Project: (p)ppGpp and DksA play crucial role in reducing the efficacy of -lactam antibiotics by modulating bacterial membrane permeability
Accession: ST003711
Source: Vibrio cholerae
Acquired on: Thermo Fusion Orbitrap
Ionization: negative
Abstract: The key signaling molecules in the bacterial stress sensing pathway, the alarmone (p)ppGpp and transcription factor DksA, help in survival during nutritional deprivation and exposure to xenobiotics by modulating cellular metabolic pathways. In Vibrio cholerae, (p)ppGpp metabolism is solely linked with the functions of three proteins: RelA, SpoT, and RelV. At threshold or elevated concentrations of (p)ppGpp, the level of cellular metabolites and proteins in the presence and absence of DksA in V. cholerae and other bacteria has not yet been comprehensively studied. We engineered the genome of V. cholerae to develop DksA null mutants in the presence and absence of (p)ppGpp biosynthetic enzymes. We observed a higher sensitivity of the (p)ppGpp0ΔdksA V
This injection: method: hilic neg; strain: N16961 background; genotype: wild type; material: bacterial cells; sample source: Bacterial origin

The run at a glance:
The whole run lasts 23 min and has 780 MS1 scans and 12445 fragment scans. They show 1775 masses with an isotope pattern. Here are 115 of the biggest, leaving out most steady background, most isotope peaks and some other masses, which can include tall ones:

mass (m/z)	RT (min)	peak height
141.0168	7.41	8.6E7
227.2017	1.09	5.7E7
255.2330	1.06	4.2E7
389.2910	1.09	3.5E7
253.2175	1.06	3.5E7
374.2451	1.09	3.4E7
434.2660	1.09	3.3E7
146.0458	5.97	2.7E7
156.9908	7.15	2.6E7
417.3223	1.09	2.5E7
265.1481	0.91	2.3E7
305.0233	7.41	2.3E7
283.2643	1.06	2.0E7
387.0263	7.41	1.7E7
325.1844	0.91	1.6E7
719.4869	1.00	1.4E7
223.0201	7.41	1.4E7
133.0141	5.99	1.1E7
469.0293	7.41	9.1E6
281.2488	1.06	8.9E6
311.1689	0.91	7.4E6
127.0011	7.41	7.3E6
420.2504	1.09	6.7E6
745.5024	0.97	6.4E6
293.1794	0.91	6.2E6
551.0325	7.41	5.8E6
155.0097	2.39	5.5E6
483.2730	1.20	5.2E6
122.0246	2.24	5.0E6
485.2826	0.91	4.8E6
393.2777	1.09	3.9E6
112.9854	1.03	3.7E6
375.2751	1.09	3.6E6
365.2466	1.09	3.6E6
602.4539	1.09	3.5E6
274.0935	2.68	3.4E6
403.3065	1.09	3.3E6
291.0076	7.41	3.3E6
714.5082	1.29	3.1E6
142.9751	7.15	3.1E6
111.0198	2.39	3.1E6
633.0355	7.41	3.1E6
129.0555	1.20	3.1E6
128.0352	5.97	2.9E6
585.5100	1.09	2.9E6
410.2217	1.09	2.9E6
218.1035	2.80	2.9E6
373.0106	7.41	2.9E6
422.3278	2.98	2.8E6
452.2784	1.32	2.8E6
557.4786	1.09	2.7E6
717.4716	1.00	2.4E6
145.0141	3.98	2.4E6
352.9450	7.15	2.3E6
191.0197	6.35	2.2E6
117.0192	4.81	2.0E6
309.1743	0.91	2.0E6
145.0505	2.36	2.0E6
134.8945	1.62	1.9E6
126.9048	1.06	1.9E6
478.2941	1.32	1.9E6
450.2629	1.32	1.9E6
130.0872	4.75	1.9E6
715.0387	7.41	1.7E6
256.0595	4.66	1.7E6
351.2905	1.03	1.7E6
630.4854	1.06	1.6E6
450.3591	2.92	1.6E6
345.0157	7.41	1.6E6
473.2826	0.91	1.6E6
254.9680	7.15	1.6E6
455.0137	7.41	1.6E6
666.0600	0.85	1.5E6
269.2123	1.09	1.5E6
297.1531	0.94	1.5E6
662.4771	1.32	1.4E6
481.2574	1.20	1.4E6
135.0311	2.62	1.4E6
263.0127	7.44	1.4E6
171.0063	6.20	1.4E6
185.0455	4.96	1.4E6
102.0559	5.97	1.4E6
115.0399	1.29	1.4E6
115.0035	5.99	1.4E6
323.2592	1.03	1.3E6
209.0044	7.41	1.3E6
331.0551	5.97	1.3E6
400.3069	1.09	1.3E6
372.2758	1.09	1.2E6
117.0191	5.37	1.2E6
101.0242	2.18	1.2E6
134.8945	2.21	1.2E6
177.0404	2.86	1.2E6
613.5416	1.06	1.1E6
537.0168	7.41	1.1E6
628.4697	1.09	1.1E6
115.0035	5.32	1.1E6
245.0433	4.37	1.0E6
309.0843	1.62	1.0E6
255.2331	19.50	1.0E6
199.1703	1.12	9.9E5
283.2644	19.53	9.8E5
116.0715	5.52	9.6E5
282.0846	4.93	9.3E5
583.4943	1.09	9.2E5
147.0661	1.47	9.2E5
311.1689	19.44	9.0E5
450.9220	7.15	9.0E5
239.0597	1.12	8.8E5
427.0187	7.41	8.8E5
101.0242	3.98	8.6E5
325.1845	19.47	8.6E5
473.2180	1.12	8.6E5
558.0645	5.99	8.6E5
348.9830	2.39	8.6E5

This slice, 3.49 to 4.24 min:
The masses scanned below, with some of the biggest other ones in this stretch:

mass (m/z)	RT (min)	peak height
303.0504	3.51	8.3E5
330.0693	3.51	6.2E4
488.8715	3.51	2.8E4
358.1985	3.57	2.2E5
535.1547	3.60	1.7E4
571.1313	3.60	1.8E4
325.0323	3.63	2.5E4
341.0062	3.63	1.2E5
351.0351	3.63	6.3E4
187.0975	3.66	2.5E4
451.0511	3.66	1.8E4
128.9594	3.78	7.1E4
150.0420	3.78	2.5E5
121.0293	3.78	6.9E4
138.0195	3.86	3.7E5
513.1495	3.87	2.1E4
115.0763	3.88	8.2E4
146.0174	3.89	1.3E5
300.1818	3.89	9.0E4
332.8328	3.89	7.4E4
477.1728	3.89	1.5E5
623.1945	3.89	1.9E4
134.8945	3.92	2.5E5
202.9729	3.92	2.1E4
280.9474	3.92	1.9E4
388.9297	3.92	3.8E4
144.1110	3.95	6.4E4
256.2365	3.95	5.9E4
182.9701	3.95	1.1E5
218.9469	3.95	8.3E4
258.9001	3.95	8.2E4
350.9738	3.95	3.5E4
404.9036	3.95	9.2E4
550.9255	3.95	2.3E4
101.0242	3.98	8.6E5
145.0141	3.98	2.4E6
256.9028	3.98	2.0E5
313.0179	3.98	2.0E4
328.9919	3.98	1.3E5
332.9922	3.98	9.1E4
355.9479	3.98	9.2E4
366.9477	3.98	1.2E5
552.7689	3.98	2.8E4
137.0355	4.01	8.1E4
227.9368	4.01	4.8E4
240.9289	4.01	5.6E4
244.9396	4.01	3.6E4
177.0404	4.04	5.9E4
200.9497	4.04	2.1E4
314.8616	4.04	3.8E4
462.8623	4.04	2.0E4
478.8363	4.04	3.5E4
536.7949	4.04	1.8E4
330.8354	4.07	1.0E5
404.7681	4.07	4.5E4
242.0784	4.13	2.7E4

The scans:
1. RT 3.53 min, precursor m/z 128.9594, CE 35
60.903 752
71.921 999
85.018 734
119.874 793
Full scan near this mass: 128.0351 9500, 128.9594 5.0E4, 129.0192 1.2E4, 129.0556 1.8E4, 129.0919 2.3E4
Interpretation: Reads as inorganic or metal-containing ion. Confidence 0.65. The spectrum may be mixed.

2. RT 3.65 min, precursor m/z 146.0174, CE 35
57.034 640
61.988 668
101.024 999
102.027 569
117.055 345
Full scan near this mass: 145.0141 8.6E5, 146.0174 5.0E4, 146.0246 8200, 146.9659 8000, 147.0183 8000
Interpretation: Tentative composition C5H5O5-. What was isolated is the M+1 isotope of that ion. Confidence 0.83.

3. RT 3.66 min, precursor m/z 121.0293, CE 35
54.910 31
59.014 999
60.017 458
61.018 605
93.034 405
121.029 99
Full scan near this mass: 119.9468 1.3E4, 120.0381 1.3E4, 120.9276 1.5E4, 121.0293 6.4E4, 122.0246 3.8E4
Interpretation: C7H5O2-; most likely C7H6O2 as [M-H]-. No structure assigned.

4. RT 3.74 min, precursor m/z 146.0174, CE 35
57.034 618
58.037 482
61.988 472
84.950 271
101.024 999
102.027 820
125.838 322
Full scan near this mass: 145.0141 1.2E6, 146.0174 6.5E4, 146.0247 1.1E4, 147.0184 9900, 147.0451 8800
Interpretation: Ion formula C5H5O5-; adduct and structure open. What was isolated is the M+1 isotope of that ion.

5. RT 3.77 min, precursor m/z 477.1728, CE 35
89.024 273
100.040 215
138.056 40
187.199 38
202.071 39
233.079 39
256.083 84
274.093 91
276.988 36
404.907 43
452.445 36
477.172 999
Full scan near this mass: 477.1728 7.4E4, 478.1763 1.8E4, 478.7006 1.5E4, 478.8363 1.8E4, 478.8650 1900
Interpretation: Tentatively (NAG)(anNAM)-None, CC(=O)NC1C(OC2C3COC(O3)C(NC(C)=O)C2OC(C)C(=O)O)OC(CO)C(O)C1O (C19H30N2O12, [M-H]-). Confidence 0.63.
Peaks:
- 477.172 precursor
- 274.093 C11H16NO7-
- 202.071 C8H12NO5-
- 138.056 C7H8NO2-
- 100.040 C4H6NO2-
- 89.024 C3H5O3-
Chance of each structure for C19H30N2O12 [M-H]-:
- (NAG)(anNAM)-None, CC(=O)NC1C(OC2C3COC(O3)C(NC(C)=O)C2OC(C)C(=O)O)OC(CO)C(O)C1O (0.63)
- something else (0.37)

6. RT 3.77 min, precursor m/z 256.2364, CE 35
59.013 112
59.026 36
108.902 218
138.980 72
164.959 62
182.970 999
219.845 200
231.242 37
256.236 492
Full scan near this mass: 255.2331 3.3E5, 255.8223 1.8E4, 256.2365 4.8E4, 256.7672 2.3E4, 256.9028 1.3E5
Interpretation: Ion formula C16H31O2-; adduct and structure open. What was isolated is the M+1 isotope of that ion. The spectrum may be mixed.

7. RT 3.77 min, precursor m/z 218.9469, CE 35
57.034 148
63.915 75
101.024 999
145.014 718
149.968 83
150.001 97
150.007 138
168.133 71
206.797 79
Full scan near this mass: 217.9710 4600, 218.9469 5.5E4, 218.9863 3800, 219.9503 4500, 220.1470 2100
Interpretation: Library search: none. No confident formula.

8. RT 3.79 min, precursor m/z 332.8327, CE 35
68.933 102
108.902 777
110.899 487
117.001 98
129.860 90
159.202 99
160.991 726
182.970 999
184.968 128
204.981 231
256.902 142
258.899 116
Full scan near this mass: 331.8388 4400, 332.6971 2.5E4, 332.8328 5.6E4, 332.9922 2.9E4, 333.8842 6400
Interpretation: Reads as inorganic or metal-containing ion. Confidence 0.80.

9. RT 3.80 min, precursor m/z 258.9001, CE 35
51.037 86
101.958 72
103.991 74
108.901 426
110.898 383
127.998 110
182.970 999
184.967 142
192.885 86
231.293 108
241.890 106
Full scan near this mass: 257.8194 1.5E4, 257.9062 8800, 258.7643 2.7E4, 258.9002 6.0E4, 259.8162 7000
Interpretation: Reads as inorganic or metal-containing ion. Confidence 0.80.

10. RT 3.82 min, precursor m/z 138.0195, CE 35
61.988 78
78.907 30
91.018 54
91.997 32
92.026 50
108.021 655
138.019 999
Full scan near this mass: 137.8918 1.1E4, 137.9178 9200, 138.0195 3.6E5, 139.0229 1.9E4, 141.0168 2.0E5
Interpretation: Ion formula C6H4NO3-; adduct and structure open.

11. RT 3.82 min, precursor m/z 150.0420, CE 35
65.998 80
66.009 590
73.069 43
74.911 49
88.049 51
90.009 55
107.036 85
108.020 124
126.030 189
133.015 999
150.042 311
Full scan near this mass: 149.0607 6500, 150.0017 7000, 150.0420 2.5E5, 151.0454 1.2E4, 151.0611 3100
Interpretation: guanine, C5H5N5O, [M-H]-, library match (level 2). SMILES Nc1nc2nc[nH]c2c(=O)[nH]1. Belongs to Organoheterocyclic compounds / Imidazopyrimidines.
Peaks:
- 150.042 precursor
- 108.020 C4H2N3O- (CH2N2 lost)
- 107.036 C4H3N4- (HNCO lost)
- 90.009 C4N3- (CH4N2O lost)

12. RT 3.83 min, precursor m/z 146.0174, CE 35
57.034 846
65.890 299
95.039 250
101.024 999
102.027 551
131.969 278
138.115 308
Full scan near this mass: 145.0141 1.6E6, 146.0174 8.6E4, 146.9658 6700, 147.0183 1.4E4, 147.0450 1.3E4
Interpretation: C5H5O5-; most likely C5H6O5 as [M-H]-. No structure assigned. What was isolated is the M+1 isotope of that ion. Confidence 0.80.

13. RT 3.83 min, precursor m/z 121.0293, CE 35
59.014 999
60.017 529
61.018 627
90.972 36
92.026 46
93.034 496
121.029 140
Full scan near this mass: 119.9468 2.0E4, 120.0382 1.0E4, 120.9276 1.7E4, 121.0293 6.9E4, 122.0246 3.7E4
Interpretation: C7H5O2-; most likely C7H6O2 as [M-H]-. No structure assigned.

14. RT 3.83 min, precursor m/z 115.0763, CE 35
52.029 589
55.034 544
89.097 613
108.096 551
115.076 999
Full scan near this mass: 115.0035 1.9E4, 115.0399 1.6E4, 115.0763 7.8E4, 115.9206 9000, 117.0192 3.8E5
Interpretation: Tentative composition C6H11O2-. A better scan would help confirm this. Some main peaks are unassigned, so the spectrum may be mixed.

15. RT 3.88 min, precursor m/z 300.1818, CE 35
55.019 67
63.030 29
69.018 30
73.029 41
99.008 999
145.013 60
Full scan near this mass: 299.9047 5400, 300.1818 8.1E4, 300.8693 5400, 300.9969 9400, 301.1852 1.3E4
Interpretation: C15H26NO5-; most likely C15H27NO5 as [M-H]-. No structure assigned. Confidence 0.72.
Peaks:
- 145.013 C5H5O5-
- 99.008 C4H3O3-
- 73.029 C3H5O2-
- 55.019 C3H3O-

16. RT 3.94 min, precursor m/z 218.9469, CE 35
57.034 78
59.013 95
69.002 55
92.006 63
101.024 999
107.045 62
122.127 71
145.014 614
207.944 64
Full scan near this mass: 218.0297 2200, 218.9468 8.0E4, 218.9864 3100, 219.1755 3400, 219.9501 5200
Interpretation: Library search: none. No confident formula.

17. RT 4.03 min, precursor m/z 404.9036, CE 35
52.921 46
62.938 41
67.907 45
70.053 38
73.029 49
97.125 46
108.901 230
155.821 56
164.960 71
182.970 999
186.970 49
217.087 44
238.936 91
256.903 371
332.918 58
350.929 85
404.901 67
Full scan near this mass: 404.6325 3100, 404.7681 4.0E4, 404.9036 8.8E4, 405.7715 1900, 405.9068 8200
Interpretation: Reads as inorganic or metal-containing ion. Confidence 0.80.

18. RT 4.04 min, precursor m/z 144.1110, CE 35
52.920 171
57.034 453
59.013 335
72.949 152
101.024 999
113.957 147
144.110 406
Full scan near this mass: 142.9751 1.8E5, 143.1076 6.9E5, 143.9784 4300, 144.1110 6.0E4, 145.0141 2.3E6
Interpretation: Tentative composition C8H15O2-. What was isolated is the M+1 isotope of that ion.

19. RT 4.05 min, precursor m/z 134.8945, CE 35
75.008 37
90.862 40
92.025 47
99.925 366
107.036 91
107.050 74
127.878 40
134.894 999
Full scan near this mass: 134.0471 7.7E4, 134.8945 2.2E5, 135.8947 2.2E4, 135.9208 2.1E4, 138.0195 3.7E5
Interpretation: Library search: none. No confident formula.

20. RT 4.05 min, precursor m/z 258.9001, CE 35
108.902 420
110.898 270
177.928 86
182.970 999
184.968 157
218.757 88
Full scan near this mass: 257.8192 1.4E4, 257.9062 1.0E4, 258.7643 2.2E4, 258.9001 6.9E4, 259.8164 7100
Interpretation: Reads as inorganic or metal-containing ion. Confidence 0.80.

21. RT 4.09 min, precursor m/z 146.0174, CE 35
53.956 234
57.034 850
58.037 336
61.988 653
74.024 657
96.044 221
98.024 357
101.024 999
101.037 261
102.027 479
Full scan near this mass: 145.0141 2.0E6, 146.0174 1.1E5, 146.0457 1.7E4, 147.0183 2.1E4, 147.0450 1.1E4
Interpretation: Ion formula C5H5O5-; adduct and structure open. What was isolated is the M+1 isotope of that ion.

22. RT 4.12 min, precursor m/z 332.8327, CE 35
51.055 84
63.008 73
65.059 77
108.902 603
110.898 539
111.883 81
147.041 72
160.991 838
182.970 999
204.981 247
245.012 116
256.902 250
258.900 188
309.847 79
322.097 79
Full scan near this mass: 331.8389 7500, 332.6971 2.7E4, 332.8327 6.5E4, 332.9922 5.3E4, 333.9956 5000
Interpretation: Reads as inorganic or metal-containing ion. Confidence 0.80. The spectrum may be mixed.

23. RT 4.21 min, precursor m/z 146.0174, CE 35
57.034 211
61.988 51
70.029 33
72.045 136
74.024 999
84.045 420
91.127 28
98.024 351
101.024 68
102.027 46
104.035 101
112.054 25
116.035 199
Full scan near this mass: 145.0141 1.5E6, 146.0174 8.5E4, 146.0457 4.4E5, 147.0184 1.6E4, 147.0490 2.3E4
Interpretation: Tentative composition C5H5O5-. What was isolated is the M+1 isotope of that ion. The spectrum may be mixed.

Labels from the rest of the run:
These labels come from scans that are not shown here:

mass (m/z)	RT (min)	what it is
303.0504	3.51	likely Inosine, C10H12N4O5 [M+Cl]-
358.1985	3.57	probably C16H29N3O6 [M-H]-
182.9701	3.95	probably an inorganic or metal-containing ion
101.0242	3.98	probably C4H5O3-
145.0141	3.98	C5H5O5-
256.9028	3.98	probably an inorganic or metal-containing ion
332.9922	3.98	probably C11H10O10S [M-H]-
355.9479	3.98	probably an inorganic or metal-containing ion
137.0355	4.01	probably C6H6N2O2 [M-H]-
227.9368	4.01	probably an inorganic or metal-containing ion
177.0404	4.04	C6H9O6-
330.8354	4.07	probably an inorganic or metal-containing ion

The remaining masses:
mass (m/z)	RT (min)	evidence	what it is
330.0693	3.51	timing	probably [M+NO3]- of the molecule that gives 303.0504 (likely Inosine)
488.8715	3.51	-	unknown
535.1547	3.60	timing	probably [2M-H]- of the molecule that gives 303.0504 (likely Inosine)
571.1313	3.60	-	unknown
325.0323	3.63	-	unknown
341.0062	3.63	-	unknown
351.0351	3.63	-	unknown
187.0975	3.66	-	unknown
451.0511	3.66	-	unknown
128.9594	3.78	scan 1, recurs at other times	probably an inorganic or metal-containing ion (perhaps background, or a peak's tail)
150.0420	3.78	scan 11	putatively guanine, C5H5N5O [M-H]-
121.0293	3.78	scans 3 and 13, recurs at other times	probably C7H6O2 [M-H]- (perhaps background, or a peak's tail)
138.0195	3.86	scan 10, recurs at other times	probably C6H4NO3- (perhaps background, or a peak's tail)
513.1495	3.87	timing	probably [M+Cl]- of the molecule that gives 477.1728 (tentatively (NAG)(anNAM)-None)
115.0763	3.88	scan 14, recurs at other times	tentatively C6H11O2- (the spectrum may be mixed) (perhaps background, or a peak's tail)
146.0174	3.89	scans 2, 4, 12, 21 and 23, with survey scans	probably an isotope peak of 145.0141
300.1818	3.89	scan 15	probably C15H27NO5 [M-H]-
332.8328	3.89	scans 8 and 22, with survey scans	probably an isotope peak of 330.8354
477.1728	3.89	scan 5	tentatively (NAG)(anNAM)-None, C19H30N2O12 [M-H]-
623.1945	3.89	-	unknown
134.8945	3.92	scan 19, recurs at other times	unknown (perhaps background, or a peak's tail)
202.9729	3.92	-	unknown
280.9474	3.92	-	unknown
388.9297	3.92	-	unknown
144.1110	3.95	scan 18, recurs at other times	perhaps an isotope peak of C8H15O2- (perhaps background, or a peak's tail)
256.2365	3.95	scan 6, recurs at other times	perhaps an isotope peak of C16H31O2- (perhaps background, or a peak's tail)
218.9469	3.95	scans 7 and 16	unknown
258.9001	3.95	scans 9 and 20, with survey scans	probably an isotope peak of 256.9028
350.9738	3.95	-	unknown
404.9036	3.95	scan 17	probably an inorganic or metal-containing ion
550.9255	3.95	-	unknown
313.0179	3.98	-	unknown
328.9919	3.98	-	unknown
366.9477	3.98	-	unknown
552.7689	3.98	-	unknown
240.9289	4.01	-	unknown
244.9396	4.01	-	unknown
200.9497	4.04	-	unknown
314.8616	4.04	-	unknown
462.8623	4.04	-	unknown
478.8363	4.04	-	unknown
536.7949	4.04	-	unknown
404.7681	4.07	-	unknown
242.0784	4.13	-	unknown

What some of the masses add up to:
- At 3.51 min, 3 masses probably come from one molecule, likely Inosine (C10H12N4O5): 303.0504 [M+Cl]-, 330.0693 [M+NO3]- and 535.1547 [2M-H]-.
- At 3.89 min, 2 masses probably come from one molecule, tentatively (NAG)(anNAM)-None (C19H30N2O12): 477.1728 [M-H]- and 513.1495 [M+Cl]-.